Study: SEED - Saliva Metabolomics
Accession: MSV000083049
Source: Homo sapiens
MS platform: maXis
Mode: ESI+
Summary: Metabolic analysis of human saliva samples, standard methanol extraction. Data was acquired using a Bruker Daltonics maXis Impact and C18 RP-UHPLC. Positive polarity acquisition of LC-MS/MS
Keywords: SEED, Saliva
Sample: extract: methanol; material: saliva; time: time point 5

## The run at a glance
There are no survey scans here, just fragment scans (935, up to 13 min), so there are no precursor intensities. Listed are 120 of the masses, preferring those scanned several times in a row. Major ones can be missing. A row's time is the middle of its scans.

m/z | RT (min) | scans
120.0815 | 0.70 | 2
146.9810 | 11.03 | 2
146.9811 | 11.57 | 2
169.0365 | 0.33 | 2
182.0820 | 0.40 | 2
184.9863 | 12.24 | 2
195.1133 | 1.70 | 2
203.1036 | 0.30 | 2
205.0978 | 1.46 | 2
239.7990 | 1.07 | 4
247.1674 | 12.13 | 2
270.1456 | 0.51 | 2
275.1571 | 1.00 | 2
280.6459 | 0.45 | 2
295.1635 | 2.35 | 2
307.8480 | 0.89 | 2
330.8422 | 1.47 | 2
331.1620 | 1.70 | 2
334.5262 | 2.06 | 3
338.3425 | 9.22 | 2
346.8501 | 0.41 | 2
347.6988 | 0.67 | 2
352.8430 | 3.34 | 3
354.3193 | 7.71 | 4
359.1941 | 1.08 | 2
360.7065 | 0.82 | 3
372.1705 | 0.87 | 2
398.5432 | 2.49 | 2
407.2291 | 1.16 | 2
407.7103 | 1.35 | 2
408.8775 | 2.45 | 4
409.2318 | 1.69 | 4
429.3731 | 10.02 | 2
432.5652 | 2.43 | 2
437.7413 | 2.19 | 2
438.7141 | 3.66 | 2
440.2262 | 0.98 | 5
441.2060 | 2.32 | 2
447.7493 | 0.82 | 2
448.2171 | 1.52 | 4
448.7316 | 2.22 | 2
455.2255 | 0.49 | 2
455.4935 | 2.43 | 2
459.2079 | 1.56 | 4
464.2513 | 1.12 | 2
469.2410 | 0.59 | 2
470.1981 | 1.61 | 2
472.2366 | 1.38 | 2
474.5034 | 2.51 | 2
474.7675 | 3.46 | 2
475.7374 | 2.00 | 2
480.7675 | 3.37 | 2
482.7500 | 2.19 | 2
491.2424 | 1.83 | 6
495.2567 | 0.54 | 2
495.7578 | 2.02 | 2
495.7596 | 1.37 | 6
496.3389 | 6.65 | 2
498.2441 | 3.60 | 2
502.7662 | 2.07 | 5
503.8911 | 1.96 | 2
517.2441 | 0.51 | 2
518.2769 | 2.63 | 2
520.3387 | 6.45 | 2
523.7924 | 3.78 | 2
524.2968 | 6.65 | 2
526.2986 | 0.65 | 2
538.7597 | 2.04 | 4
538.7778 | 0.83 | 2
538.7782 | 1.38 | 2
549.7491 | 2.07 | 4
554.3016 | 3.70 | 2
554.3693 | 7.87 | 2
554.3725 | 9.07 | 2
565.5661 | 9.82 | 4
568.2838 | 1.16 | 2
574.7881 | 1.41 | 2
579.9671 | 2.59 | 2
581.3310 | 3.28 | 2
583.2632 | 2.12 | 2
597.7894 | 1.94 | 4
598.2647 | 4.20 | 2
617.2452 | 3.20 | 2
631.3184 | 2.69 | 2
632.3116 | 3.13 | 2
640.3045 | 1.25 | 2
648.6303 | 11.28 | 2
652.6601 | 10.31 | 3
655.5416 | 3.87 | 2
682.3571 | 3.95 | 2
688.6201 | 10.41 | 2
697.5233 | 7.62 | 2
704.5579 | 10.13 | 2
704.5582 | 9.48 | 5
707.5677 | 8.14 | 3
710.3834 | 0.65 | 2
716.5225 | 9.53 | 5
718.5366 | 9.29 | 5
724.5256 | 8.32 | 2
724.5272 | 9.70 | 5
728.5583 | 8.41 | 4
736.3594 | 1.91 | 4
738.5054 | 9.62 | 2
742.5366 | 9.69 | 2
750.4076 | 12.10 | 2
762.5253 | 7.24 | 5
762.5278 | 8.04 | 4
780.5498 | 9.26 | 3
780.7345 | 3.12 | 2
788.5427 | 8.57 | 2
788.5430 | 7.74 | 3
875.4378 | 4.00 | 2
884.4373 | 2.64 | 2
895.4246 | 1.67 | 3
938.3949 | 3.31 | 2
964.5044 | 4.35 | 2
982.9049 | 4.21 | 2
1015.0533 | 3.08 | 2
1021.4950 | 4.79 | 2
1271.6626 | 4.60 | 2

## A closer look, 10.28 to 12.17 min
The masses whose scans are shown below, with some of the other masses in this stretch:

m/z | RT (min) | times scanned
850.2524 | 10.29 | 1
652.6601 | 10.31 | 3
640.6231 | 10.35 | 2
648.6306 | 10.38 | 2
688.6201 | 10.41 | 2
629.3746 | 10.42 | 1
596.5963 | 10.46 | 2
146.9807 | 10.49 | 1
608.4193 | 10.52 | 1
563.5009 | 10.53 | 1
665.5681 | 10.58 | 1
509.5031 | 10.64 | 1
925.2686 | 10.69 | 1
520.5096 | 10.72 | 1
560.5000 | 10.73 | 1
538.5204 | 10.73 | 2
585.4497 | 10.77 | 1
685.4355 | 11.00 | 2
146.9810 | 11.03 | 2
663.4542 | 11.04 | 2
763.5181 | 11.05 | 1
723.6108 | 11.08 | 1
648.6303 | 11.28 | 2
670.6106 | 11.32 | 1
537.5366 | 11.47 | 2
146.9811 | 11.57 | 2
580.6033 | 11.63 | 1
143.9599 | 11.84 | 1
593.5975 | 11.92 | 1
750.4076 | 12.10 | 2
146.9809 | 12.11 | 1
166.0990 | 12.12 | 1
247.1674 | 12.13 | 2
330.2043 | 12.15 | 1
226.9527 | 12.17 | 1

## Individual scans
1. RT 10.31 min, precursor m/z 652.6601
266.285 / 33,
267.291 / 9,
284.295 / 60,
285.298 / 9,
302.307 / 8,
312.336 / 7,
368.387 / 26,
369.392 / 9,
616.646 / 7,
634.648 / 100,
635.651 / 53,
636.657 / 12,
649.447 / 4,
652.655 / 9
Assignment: Cer 42:0;O2, C42H85NO3, [M+H]+ (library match). Only the total of carbons and double bonds is known.

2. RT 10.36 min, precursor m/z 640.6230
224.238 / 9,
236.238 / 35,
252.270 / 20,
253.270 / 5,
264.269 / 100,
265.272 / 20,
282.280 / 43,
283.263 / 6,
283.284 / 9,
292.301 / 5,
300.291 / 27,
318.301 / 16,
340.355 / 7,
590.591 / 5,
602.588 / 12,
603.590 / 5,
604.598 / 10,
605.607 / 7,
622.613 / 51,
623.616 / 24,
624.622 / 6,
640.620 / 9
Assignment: Assigned product ions: 622.613 C40H80NO3+, 300.291 C18H38NO2+, 282.280 C18H36NO+, 264.269 C18H34N+, 252.270 C17H34N+, 236.238 C16H30N+. Tentatively the lipid Cer 40:0;O3 (C40H81NO4, [M+H]+).

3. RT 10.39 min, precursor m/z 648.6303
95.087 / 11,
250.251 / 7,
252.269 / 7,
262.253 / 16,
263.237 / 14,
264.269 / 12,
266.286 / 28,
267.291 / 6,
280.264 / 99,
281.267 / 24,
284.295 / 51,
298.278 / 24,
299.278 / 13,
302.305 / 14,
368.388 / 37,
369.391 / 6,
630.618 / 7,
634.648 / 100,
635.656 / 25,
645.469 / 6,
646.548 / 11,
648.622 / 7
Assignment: Ion formula C42H82NO3+; adduct and structure open.

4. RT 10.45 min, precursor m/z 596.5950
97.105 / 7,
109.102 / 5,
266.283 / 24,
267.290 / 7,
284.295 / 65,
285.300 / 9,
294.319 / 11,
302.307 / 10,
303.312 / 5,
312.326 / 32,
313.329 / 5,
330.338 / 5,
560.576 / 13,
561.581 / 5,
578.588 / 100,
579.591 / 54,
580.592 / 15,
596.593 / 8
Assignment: Peaks explained: 578.588 C38H76NO2+, 560.576 C38H74NO+, 312.326 C20H42NO+, 294.319 C20H40N+, 284.295 C18H38NO+, 266.283 C18H36N+. Tentatively the lipid Cer 38:0;O2 (C38H77NO3, [M+H]+).

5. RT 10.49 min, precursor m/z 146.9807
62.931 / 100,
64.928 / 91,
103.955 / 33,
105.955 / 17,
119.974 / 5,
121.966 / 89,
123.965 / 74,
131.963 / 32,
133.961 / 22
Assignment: Reads as inorganic or metal-containing ion.

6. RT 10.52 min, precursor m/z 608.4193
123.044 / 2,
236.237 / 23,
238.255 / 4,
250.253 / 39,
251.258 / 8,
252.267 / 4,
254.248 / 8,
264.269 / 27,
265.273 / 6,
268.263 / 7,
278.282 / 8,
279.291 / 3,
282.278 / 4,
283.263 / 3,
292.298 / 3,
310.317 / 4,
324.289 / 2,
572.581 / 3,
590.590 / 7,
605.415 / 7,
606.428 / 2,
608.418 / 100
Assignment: Ion C36H60NNaO3P+, likely [M+Na]+ of C36H60NO3P; structure open. Another ion of the same compound would help confirm this.

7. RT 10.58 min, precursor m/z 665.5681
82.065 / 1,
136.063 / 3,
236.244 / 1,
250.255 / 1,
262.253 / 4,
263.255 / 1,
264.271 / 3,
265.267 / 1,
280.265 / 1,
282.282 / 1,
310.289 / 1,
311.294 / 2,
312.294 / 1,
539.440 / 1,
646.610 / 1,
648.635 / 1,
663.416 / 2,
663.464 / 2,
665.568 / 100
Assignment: Ion formula probably C41H77O6+. A better scan would help confirm this.

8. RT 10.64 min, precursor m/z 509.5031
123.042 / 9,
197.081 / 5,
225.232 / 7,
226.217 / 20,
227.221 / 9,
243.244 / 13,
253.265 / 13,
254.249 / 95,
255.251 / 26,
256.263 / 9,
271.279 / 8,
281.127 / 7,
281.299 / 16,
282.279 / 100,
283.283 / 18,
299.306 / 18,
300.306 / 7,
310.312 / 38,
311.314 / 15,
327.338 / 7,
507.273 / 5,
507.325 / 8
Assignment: Assigned ions: 310.312 C20H40NO+, 282.279 C18H36NO+, 254.249 C16H32NO+, 226.217 C14H28NO+. Ion C32H65N2O2+, likely [M+H]+ of C32H64N2O2; structure open. Class: Fatty Acyls.
Structure candidates for C32H64N2O2 [M+H]+, most likely first:
  N-[2-(tetradecanoylamino)ethyl]hexadecanamide, CCCCCCCCCCCCCCCC(=O)NCCNC(=O)CCCCCCCCCCCCC: 0.50
  other: 0.50

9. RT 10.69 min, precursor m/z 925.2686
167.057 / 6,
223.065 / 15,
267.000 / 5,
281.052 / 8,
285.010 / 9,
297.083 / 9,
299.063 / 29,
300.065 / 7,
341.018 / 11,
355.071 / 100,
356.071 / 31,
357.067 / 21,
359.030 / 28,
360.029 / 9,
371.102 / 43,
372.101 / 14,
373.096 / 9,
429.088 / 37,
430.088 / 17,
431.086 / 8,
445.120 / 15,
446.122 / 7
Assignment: Reads as siloxane background ion.

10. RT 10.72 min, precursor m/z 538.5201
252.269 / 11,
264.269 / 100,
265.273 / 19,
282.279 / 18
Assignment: The fragments point to ceramide: Cer 18:1;O2/16:0, C34H67NO3, [M+H]+.

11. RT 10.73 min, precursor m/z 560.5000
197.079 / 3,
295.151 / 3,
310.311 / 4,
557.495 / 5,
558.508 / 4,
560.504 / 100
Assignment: Elutes with scan 10, and the two masses fit one molecule, C34H67NO3, as [M+H]+ there and [M+Na]+ here. Without that clue: Ion formula probably C36H66NO3+. A better scan would help confirm this.

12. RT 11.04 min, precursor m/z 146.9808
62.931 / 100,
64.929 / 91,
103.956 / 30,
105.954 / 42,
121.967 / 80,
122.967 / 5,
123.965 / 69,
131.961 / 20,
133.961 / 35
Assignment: Reads as inorganic or metal-containing ion.

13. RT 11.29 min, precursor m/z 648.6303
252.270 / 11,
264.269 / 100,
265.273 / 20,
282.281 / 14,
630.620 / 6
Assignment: ceramide; Cer 18:1;O2/24:1; C42H81NO3; [M+H]+. Double-bond positions are not determined.

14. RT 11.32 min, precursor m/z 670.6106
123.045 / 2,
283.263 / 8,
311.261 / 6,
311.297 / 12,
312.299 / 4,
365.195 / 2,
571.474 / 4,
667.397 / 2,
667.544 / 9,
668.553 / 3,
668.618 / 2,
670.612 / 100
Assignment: Comes out with scan 13, and together they fit one molecule, C42H81NO3, as [M+H]+ there and [M+Na]+ here. Tentatively the lipid Cer 42:2;O2 (C42H81NO3, [M+Na]+). Another ion of the same compound would help confirm this.

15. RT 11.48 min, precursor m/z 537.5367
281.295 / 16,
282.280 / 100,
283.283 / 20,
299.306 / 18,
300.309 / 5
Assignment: Tentatively N-[2-(hexadecanoylamino)ethyl]hexadecanamide, CCCCCCCCCCCCCCCC(=O)NCCNC(=O)CCCCCCCCCCCCCCC or a related isomer (C34H68N2O2, [M+H]+). Class: Fatty Acyls.

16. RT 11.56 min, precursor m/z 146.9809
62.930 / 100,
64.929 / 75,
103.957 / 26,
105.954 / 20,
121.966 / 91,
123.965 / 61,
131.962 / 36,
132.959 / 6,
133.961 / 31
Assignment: Reads as inorganic or metal-containing ion.

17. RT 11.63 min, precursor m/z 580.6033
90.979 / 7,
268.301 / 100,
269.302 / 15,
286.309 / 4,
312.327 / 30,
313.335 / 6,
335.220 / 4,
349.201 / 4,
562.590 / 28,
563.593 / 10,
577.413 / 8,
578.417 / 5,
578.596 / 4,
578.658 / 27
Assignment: Ion C38H78NO2+, likely [M+H]+ of C38H77NO2; structure open.

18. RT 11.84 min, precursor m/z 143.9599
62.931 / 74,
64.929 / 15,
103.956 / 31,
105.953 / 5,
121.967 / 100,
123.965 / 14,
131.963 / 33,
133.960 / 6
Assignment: Reads as inorganic or metal-containing ion.

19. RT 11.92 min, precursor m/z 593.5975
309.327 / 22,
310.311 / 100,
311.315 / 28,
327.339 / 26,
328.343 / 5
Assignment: Assigned product ions: 327.339 C20H43N2O+, 310.311 C20H40NO+. [M+H]+ of C38H76N2O2; probably CCCCCCCCCCCCCCCCCC(=O)NCCNC(=O)CCCCCCCCCCCCCCCCC or a near isomer. Class: Fatty Acyls.

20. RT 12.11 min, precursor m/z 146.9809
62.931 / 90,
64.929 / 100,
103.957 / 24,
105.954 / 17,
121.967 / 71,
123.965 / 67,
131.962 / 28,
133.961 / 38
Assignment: Reads as inorganic or metal-containing ion.

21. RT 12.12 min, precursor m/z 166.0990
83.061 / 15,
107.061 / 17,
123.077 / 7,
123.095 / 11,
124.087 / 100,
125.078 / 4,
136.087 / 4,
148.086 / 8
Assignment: Ion C8H12N3O+, likely [M+H]+ of C8H11N3O; structure open.

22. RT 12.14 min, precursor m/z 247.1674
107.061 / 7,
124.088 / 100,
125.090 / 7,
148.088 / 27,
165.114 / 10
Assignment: Ion formula probably C12H19N6+.

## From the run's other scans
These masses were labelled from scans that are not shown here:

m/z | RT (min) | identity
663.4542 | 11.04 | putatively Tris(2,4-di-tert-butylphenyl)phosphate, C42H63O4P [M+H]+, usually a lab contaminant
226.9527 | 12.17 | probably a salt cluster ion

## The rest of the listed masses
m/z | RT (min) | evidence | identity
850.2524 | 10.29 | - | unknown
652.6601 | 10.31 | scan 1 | putatively Cer 42:0;O2, C42H85NO3 [M+H]+
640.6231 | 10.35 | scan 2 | tentatively Cer 40:0;O3, C40H81NO4 [M+H]+
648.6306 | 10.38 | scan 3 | C42H82NO3+
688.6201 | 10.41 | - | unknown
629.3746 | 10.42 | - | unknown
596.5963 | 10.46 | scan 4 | tentatively Cer 38:0;O2, C38H77NO3 [M+H]+
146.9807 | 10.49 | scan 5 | probably an inorganic or metal-containing ion
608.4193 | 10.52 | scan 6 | probably C36H60NO3P [M+Na]+
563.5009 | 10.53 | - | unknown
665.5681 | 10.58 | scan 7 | tentatively C41H77O6+
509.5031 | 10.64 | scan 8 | probably C32H64N2O2 [M+H]+
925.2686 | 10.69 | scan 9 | probably a siloxane background ion
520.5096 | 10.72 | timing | probably [M+H-H2O]+ of the molecule that gives 538.5204 (Cer 18:1;O2/16:0)
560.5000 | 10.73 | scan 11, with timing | tentatively C36H66NO3+, though it may just be [M+Na]+ of the molecule that gives 538.5204 (Cer 18:1;O2/16:0)
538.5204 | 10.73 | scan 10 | Cer 18:1;O2/16:0, C34H67NO3 [M+H]+
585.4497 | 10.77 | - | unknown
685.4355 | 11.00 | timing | probably [M+Na]+ of the molecule that gives 663.4542 (putatively Tris(2,4-di-tert-butylphenyl)phosphate), usually a lab contaminant
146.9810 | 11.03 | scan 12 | probably an inorganic or metal-containing ion
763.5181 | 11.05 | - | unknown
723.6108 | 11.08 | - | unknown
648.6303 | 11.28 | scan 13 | Cer 18:1;O2/24:1, C42H81NO3 [M+H]+
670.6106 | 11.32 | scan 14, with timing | probably [M+Na]+ of the molecule that gives 648.6303 (Cer 18:1;O2/24:1)
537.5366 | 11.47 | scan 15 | tentatively N-[2-(hexadecanoylamino)ethyl]hexadecanamide or an isomer, C34H68N2O2 [M+H]+, usually a lab contaminant
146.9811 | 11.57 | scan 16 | probably an inorganic or metal-containing ion
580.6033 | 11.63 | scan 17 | probably C38H77NO2 [M+H]+
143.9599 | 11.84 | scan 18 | probably an inorganic or metal-containing ion
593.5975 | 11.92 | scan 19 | likely CCCCCCCCCCCCCCCCCC(=O)NCCNC(=O)CCCCCCCCCCCCCCCCC or an isomer, C38H76N2O2 [M+H]+, usually a lab contaminant
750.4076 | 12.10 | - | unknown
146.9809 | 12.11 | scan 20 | probably an inorganic or metal-containing ion
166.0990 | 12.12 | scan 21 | probably C8H11N3O [M+H]+
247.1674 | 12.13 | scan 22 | tentatively C12H19N6+
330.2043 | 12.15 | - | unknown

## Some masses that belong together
- At 10.73 min, 2 masses probably come from one molecule, Cer 18:1;O2/16:0 (C34H67NO3): 538.5204 [M+H]+ and 520.5096 [M+H-H2O]+.
- At 11.04 min, 2 masses probably come from one molecule, putatively Tris(2,4-di-tert-butylphenyl)phosphate (C42H63O4P), usually a lab contaminant: 663.4542 [M+H]+ and 685.4355 [M+Na]+.
- At 11.28 min, 2 masses probably come from one molecule, Cer 18:1;O2/24:1 (C42H81NO3): 648.6303 [M+H]+ and 670.6106 [M+Na]+.